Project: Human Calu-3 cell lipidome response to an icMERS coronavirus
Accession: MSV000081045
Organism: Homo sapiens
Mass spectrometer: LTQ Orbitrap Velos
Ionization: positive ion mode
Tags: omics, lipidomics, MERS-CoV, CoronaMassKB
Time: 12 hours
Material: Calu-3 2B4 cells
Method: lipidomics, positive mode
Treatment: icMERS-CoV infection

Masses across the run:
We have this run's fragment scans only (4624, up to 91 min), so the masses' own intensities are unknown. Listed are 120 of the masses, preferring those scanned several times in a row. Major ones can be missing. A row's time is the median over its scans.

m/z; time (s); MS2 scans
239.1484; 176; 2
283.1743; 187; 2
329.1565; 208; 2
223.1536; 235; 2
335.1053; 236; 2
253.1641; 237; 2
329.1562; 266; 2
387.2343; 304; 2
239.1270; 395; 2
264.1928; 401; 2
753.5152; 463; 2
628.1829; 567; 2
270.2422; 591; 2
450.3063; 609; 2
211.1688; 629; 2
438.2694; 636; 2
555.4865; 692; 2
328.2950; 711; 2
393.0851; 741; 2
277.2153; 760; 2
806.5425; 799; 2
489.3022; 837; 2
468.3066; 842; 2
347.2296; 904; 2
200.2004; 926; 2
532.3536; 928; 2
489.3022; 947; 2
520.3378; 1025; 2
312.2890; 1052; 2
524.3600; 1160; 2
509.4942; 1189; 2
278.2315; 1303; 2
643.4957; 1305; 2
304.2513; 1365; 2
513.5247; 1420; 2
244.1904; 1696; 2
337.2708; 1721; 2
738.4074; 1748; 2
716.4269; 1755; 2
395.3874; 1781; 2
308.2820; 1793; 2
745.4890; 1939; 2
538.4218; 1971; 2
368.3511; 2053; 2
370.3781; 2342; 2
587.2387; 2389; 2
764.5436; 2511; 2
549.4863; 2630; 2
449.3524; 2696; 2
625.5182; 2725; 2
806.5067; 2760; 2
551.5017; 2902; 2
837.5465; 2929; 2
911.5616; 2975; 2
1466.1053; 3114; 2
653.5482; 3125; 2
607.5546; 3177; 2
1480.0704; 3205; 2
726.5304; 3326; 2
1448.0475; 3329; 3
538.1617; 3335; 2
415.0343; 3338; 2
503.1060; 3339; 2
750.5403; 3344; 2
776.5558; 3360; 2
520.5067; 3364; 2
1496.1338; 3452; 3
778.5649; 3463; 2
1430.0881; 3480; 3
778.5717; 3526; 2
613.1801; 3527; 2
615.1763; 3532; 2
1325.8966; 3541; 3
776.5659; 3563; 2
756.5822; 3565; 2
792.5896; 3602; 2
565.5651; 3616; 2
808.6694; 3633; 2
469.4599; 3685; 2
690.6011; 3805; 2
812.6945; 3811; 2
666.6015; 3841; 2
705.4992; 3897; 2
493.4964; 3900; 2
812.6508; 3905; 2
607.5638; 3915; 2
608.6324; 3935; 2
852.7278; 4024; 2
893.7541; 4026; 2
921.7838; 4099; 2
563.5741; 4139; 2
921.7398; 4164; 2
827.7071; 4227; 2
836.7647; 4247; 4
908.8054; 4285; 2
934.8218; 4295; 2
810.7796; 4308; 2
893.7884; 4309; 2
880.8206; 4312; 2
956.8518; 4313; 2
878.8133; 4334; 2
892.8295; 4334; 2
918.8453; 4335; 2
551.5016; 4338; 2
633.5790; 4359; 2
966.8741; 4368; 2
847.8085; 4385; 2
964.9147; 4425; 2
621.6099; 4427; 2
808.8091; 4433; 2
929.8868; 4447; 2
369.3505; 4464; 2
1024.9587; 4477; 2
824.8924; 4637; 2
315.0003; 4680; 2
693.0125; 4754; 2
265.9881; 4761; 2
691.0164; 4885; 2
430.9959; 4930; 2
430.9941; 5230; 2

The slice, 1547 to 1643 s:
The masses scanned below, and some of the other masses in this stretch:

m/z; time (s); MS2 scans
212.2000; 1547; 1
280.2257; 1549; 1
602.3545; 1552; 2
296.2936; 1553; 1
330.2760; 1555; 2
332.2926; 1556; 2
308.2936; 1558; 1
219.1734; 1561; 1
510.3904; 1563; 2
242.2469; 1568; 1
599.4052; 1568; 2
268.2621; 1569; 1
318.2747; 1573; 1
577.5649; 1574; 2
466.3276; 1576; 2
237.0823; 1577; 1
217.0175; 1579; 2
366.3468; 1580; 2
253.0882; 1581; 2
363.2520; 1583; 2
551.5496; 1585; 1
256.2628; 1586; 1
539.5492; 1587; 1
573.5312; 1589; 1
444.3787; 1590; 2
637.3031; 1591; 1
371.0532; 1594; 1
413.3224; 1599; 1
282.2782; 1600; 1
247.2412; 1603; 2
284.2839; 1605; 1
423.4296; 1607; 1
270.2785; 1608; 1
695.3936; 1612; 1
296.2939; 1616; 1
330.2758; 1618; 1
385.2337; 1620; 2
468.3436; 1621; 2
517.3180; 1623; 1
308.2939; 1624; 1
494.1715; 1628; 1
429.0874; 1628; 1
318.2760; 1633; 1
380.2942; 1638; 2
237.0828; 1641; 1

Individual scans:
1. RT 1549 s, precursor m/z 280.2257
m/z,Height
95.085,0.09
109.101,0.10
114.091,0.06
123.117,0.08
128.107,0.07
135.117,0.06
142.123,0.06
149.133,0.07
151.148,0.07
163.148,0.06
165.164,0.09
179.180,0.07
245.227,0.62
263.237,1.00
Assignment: Small ions: 165.164 C12H21+, 163.148 C12H19+, 151.148 C11H19+, 149.133 C11H17+, 142.123 C8H16NO+, 135.117 C10H15+, 128.107 C7H14NO+, 123.117 C9H15+, 114.091 C6H12NO+, 109.101 C8H13+, 95.085 C7H11+.

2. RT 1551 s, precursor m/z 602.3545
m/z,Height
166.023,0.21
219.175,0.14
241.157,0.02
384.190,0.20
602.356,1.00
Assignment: Likely Cn1c(=O)n(Cc2cc(C(C)(C)C)c(O)c(C(C)(C)C)c2)c(=O)n(Cc2cc(C(C)(C)C)c(O)c(C(C)(C)C)c2)c1=O (C34H49N3O5, [M+Na]+). Likely class: Benzene and substituted derivatives.
Annotated peaks:
m/z 166.023 C4H5N3NaO3+
m/z 219.175 C15H23O+ from *Cc1cc(C(C)(C)C)c(O)c(C(C)(C)C)c1
m/z 241.157 C15H22NaO+
m/z 384.190 C19H27N3NaO4+
m/z 602.356 precursor
Structure candidates for C34H49N3O5 [M+Na]+, most likely first:
Cn1c(=O)n(Cc2cc(C(C)(C)C)c(O)c(C(C)(C)C)c2)c(=O)n(Cc2cc(C(C)(C)C)c(O)c(C(C)(C)C)c2)c1=O (77%)
not listed (23%)

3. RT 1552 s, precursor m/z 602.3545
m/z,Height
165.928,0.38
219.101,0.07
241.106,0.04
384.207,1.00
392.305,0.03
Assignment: Likely Cn1c(=O)n(Cc2cc(C(C)(C)C)c(O)c(C(C)(C)C)c2)c(=O)n(Cc2cc(C(C)(C)C)c(O)c(C(C)(C)C)c2)c1=O (C34H49N3O5, [M+Na]+). Likely class: Benzene and substituted derivatives. A better scan would help confirm this.
Annotated peaks:
m/z 219.101 C13H15O3+
m/z 384.207 C25H29NaO2+•
Structure candidates for C34H49N3O5 [M+Na]+, most likely first:
Cn1c(=O)n(Cc2cc(C(C)(C)C)c(O)c(C(C)(C)C)c2)c(=O)n(Cc2cc(C(C)(C)C)c(O)c(C(C)(C)C)c2)c1=O (73%)
not listed (27%)

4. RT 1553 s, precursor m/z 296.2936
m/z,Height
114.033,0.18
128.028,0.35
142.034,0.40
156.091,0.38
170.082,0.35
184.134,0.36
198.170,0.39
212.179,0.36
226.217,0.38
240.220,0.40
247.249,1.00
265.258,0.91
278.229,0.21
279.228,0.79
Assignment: Tentative composition C19H38NO+. A better scan would help confirm this. Some main peaks are unassigned, so the spectrum may be mixed.

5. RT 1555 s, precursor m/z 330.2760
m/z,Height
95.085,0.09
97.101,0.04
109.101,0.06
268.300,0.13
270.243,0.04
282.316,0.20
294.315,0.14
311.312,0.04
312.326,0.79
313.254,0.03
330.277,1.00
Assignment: The ion is C20H37NNaO+. This ion alone may not settle the call.

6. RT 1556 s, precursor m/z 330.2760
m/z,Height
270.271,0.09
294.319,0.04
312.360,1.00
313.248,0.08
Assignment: The ion is C20H37NNaO+. This ion alone may not settle the call.

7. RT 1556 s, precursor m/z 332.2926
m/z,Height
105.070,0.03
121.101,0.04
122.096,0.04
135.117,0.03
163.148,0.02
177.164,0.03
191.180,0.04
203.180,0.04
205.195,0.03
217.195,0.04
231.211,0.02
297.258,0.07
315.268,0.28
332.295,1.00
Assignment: Tentatively the lipid FA 22:4 amide (C22H37NO, [M+H]+).
Annotated peaks:
m/z 105.070 C8H9+
m/z 121.101 C9H13+
m/z 122.096 C8H12N+
m/z 135.117 C10H15+
m/z 163.148 C12H19+
m/z 177.164 C13H21+
m/z 191.180 C14H23+
m/z 203.180 C15H23+
m/z 205.195 C15H25+
m/z 217.195 C16H25+
m/z 231.211 C17H27+
m/z 297.258 C22H33+ (H2O + NH3 lost)
m/z 315.268 C22H35O+ (NH3 lost)
m/z 332.295 precursor

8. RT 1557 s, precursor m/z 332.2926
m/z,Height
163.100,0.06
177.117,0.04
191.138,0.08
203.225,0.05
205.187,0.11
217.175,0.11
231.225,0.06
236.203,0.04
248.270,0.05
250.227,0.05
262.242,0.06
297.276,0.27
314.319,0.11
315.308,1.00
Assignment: Tentative composition C22H38NO+. A better scan would help confirm this. Some main peaks are unassigned, so the spectrum may be mixed.

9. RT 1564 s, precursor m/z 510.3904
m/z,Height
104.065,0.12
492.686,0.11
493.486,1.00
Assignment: Tentative composition C26H57NO6P+. A better scan would help confirm this. Some main peaks are unassigned, so the spectrum may be mixed.

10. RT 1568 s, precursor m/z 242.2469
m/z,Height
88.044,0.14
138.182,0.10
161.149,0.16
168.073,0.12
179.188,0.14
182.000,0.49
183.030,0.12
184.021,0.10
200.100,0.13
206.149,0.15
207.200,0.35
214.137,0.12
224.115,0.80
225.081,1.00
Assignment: Tentative composition C15H32NO+. A better scan would help confirm this. Some main peaks are unassigned, so the spectrum may be mixed.

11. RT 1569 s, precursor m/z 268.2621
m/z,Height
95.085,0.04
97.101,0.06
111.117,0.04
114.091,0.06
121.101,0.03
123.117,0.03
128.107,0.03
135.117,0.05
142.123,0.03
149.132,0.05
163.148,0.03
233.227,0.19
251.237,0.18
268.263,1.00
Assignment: Likely the lipid FA 17:1 amide (C17H33NO, [M+H]+).
Annotated peaks:
m/z 95.085 C7H11+
m/z 97.101 C7H13+
m/z 111.117 C8H15+
m/z 114.091 C6H12NO+
m/z 121.101 C9H13+
m/z 123.117 C9H15+
m/z 128.107 C7H14NO+
m/z 135.117 C10H15+
m/z 142.123 C8H16NO+
m/z 233.227 C17H29+ (H2O + NH3 lost)
m/z 251.237 C17H31O+ (NH3 lost)
m/z 268.263 precursor

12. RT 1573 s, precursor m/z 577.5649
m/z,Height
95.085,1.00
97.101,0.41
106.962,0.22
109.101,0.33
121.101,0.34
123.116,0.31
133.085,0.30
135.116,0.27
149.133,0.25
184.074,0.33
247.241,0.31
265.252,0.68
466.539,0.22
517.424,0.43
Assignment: Small ions: 149.133 C11H17+, 121.101 C9H13+, 109.101 C8H13+, 97.101 C7H13+, 95.085 C7H11+.

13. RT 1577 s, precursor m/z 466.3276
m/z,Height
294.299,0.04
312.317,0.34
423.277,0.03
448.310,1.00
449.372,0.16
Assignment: The ion is C23H49NO6P+. A better scan would help confirm this. Some main peaks are unassigned, so the spectrum may be mixed.

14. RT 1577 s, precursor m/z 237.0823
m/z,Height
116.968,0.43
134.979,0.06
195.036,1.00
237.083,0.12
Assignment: Reads as inorganic or metal-containing ion.

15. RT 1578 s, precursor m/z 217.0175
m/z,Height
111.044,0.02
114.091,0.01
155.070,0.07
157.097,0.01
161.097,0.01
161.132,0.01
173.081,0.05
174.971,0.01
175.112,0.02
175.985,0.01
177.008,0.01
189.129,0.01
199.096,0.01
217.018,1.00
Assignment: Small ions: 111.044 C6H7O2+.

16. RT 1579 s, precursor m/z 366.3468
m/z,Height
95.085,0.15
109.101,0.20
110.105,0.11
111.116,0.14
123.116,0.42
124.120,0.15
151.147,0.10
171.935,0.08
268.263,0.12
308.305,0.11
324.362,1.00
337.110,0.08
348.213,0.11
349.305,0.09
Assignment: Small ions: 123.116 C9H15+, 111.116 C8H15+, 109.101 C8H13+, 95.085 C7H11+.

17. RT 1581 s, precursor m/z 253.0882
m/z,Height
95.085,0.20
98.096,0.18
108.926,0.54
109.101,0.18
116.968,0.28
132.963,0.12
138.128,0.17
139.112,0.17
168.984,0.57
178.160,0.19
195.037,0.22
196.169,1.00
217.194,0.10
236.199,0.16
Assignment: Small ions: 109.101 C8H13+, 95.085 C7H11+.

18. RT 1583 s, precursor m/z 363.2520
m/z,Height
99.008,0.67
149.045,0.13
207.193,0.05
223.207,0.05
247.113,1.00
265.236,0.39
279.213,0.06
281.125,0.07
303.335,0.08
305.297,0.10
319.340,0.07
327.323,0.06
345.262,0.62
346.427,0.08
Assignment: Tentative composition C22H35O4+.

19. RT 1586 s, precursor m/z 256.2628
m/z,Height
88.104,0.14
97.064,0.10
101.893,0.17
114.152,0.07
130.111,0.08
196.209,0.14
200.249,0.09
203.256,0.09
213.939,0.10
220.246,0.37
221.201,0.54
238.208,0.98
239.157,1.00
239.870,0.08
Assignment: Tentative composition C16H34NO+. A better scan would help confirm this. Some main peaks are unassigned, so the spectrum may be mixed.

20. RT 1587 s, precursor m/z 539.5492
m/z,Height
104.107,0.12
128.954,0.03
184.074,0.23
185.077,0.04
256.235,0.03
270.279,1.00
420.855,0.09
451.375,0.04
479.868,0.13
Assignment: Tentative composition C34H71N2O2+.
Annotated peaks:
m/z 104.107 C5H14NO+
m/z 270.279 C17H36NO+

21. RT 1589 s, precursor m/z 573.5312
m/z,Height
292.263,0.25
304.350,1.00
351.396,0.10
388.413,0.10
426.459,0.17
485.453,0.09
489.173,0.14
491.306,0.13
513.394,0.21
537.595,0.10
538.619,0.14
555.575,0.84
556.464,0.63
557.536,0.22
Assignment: The ion is C35H70N2NaO2+. This ion alone may not settle the call. Some main peaks are unassigned, so the spectrum may be mixed.

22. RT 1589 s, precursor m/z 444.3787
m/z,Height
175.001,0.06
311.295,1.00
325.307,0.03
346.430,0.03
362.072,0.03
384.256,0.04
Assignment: Tentative formulas, best first: C24H50N3O4+, score 0.18.

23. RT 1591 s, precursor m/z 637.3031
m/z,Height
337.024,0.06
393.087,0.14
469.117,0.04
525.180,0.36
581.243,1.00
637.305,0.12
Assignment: Neutral losses: C4H8 to 581.243. Tentative formulas, best first: C29H49O15+, score 0.54. Top candidate: [M+H]+ of C29H48O15. Assuming C29H49O15+: fragment formulas: 581.243 C25H41O15+, 525.180 C21H33O15+, 469.117 C17H25O15+, 393.087 C11H21O15+.

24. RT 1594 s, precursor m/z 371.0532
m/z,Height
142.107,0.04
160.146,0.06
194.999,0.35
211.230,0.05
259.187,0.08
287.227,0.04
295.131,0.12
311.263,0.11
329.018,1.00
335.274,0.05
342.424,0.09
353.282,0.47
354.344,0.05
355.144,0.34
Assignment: Reads as metal adduct ion. A better scan would help confirm this.

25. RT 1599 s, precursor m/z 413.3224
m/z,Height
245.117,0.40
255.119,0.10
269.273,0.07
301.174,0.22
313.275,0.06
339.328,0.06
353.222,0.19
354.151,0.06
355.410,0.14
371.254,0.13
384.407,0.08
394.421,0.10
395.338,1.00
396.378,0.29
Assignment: Tentative composition C22H46NaO5+. This ion alone may not settle the call.

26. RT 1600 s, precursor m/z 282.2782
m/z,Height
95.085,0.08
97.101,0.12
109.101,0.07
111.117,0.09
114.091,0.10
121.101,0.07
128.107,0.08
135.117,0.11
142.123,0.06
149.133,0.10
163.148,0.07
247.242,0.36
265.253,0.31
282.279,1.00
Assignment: Tentatively the lipid FA 18:1 amide (C18H35NO, [M+H]+).
Annotated peaks:
m/z 95.085 C7H11+
m/z 97.101 C7H13+
m/z 109.101 C8H13+
m/z 111.117 C8H15+
m/z 114.091 C6H12NO+
m/z 121.101 C9H13+
m/z 128.107 C7H14NO+
m/z 135.117 C10H15+
m/z 142.123 C8H16NO+
m/z 149.133 C11H17+
m/z 247.242 C18H31+ (H2O + NH3 lost)
m/z 265.253 C18H33O+ (NH3 lost)
m/z 282.279 precursor

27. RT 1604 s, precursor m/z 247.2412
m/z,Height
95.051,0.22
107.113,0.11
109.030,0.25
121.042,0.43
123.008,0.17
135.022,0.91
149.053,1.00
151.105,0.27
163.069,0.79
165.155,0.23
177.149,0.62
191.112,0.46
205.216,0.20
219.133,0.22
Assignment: The ion is C18H31+. A better scan would help confirm this. Some main peaks are unassigned, so the spectrum may be mixed.

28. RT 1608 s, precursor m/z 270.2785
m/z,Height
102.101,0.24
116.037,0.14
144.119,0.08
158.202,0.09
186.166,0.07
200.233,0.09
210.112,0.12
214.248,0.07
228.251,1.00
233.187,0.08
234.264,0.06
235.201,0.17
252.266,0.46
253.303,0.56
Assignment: Tentative composition C17H36NO+.

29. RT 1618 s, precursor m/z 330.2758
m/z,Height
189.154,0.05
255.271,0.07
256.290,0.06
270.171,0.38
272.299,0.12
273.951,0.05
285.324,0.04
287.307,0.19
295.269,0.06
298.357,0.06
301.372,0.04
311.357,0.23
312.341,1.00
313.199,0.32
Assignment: The ion is C20H37NNaO+. This ion alone may not settle the call.

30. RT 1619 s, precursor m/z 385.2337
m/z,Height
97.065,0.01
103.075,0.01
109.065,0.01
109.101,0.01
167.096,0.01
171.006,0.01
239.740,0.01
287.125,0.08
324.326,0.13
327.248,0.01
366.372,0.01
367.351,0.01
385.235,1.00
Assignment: Likely formula C22H34O4 ([M+Na]+, ion C22H34NaO4+).

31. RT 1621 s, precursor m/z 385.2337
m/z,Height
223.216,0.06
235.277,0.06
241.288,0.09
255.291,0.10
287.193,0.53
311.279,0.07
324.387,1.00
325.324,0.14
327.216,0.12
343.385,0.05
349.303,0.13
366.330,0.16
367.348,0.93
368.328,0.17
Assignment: The ion is C22H34NaO4+. A better scan would help confirm this.

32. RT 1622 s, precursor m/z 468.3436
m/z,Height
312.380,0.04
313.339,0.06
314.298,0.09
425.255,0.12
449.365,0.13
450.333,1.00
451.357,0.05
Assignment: Tentative composition C23H51NO6P+.
Annotated peaks:
m/z 450.333 C23H49NO5P+ (H2O lost)

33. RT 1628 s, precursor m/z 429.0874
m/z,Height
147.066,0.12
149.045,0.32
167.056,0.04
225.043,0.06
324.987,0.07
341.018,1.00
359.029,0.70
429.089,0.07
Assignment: Reads as siloxane background ion.

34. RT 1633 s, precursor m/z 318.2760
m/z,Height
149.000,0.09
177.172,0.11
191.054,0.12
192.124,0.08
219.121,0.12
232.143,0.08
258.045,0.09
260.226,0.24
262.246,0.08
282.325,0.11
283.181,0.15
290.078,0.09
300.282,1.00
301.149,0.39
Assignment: The ion is C19H37NNaO+. This ion alone may not settle the call.

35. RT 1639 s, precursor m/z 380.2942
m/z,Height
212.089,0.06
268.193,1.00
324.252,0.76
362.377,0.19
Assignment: The ion is C26H38NO+. A better scan would help confirm this. Some main peaks are unassigned, so the spectrum may be mixed.

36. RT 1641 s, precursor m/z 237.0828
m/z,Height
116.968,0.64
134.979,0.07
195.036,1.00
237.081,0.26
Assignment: Reads as inorganic or metal-containing ion.

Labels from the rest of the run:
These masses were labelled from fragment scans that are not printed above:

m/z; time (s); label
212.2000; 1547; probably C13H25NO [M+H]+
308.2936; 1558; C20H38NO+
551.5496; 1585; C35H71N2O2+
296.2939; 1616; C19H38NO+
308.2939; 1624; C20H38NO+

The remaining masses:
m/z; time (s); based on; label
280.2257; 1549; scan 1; unassigned
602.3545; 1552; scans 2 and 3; likely Cn1c(=O)n(Cc2cc(C(C)(C)C)c(O)c(C(C)(C)C)c2)c(=O)n(Cc2cc(C(C)(C)C)c(O)c(C(C)(C)C)c2)c1=O, C34H49N3O5 [M+Na]+, usually a lab contaminant
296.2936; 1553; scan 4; tentatively C19H38NO+ (the spectrum may be mixed)
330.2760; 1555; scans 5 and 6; probably C20H37NNaO+
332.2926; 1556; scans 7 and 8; tentatively FA 22:4 amide, C22H37NO [M+H]+
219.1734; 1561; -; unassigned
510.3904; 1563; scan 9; tentatively C26H57NO6P+ (the spectrum may be mixed)
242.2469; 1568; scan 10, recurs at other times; tentatively C15H32NO+ (the spectrum may be mixed) (perhaps background, or a peak's tail)
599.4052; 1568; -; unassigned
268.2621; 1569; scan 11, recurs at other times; likely FA 17:1 amide, C17H33NO [M+H]+, usually a lab contaminant (perhaps background, or a peak's tail)
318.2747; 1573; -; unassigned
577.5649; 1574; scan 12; unassigned
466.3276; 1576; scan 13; probably C23H49NO6P+ (the spectrum may be mixed)
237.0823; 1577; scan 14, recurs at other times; probably an inorganic or metal-containing ion (perhaps background, or a peak's tail)
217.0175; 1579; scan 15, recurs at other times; unassigned (perhaps background, or a peak's tail)
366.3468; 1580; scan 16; unassigned
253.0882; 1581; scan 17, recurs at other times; unassigned (perhaps background, or a peak's tail)
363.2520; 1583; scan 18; tentatively C22H35O4+
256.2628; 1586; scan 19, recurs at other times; tentatively C16H34NO+ (the spectrum may be mixed) (perhaps background, or a peak's tail)
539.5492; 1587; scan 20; tentatively C34H71N2O2+
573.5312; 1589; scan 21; probably C35H70N2NaO2+ (the spectrum may be mixed)
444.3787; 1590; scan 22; unassigned
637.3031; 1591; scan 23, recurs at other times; unassigned (perhaps background, or a peak's tail)
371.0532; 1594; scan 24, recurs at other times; probably a metal adduct ion (perhaps background, or a peak's tail)
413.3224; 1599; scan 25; tentatively C22H46NaO5+
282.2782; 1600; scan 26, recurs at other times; tentatively FA 18:1 amide, C18H35NO [M+H]+, usually a lab contaminant (perhaps background, or a peak's tail)
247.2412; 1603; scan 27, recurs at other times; probably C18H31+ (the spectrum may be mixed) (perhaps background, or a peak's tail)
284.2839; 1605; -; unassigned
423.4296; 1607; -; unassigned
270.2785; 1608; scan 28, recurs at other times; tentatively C17H36NO+ (perhaps background, or a peak's tail)
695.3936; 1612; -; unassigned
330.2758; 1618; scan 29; probably C20H37NNaO+
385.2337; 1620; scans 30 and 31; probably C22H34O4 [M+Na]+
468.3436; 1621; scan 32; tentatively C23H51NO6P+
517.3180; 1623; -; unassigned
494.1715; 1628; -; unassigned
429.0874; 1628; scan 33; probably a siloxane background ion
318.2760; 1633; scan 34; probably C19H37NNaO+
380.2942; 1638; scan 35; probably C26H38NO+ (the spectrum may be mixed)
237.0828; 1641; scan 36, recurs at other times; probably an inorganic or metal-containing ion (perhaps background, or a peak's tail)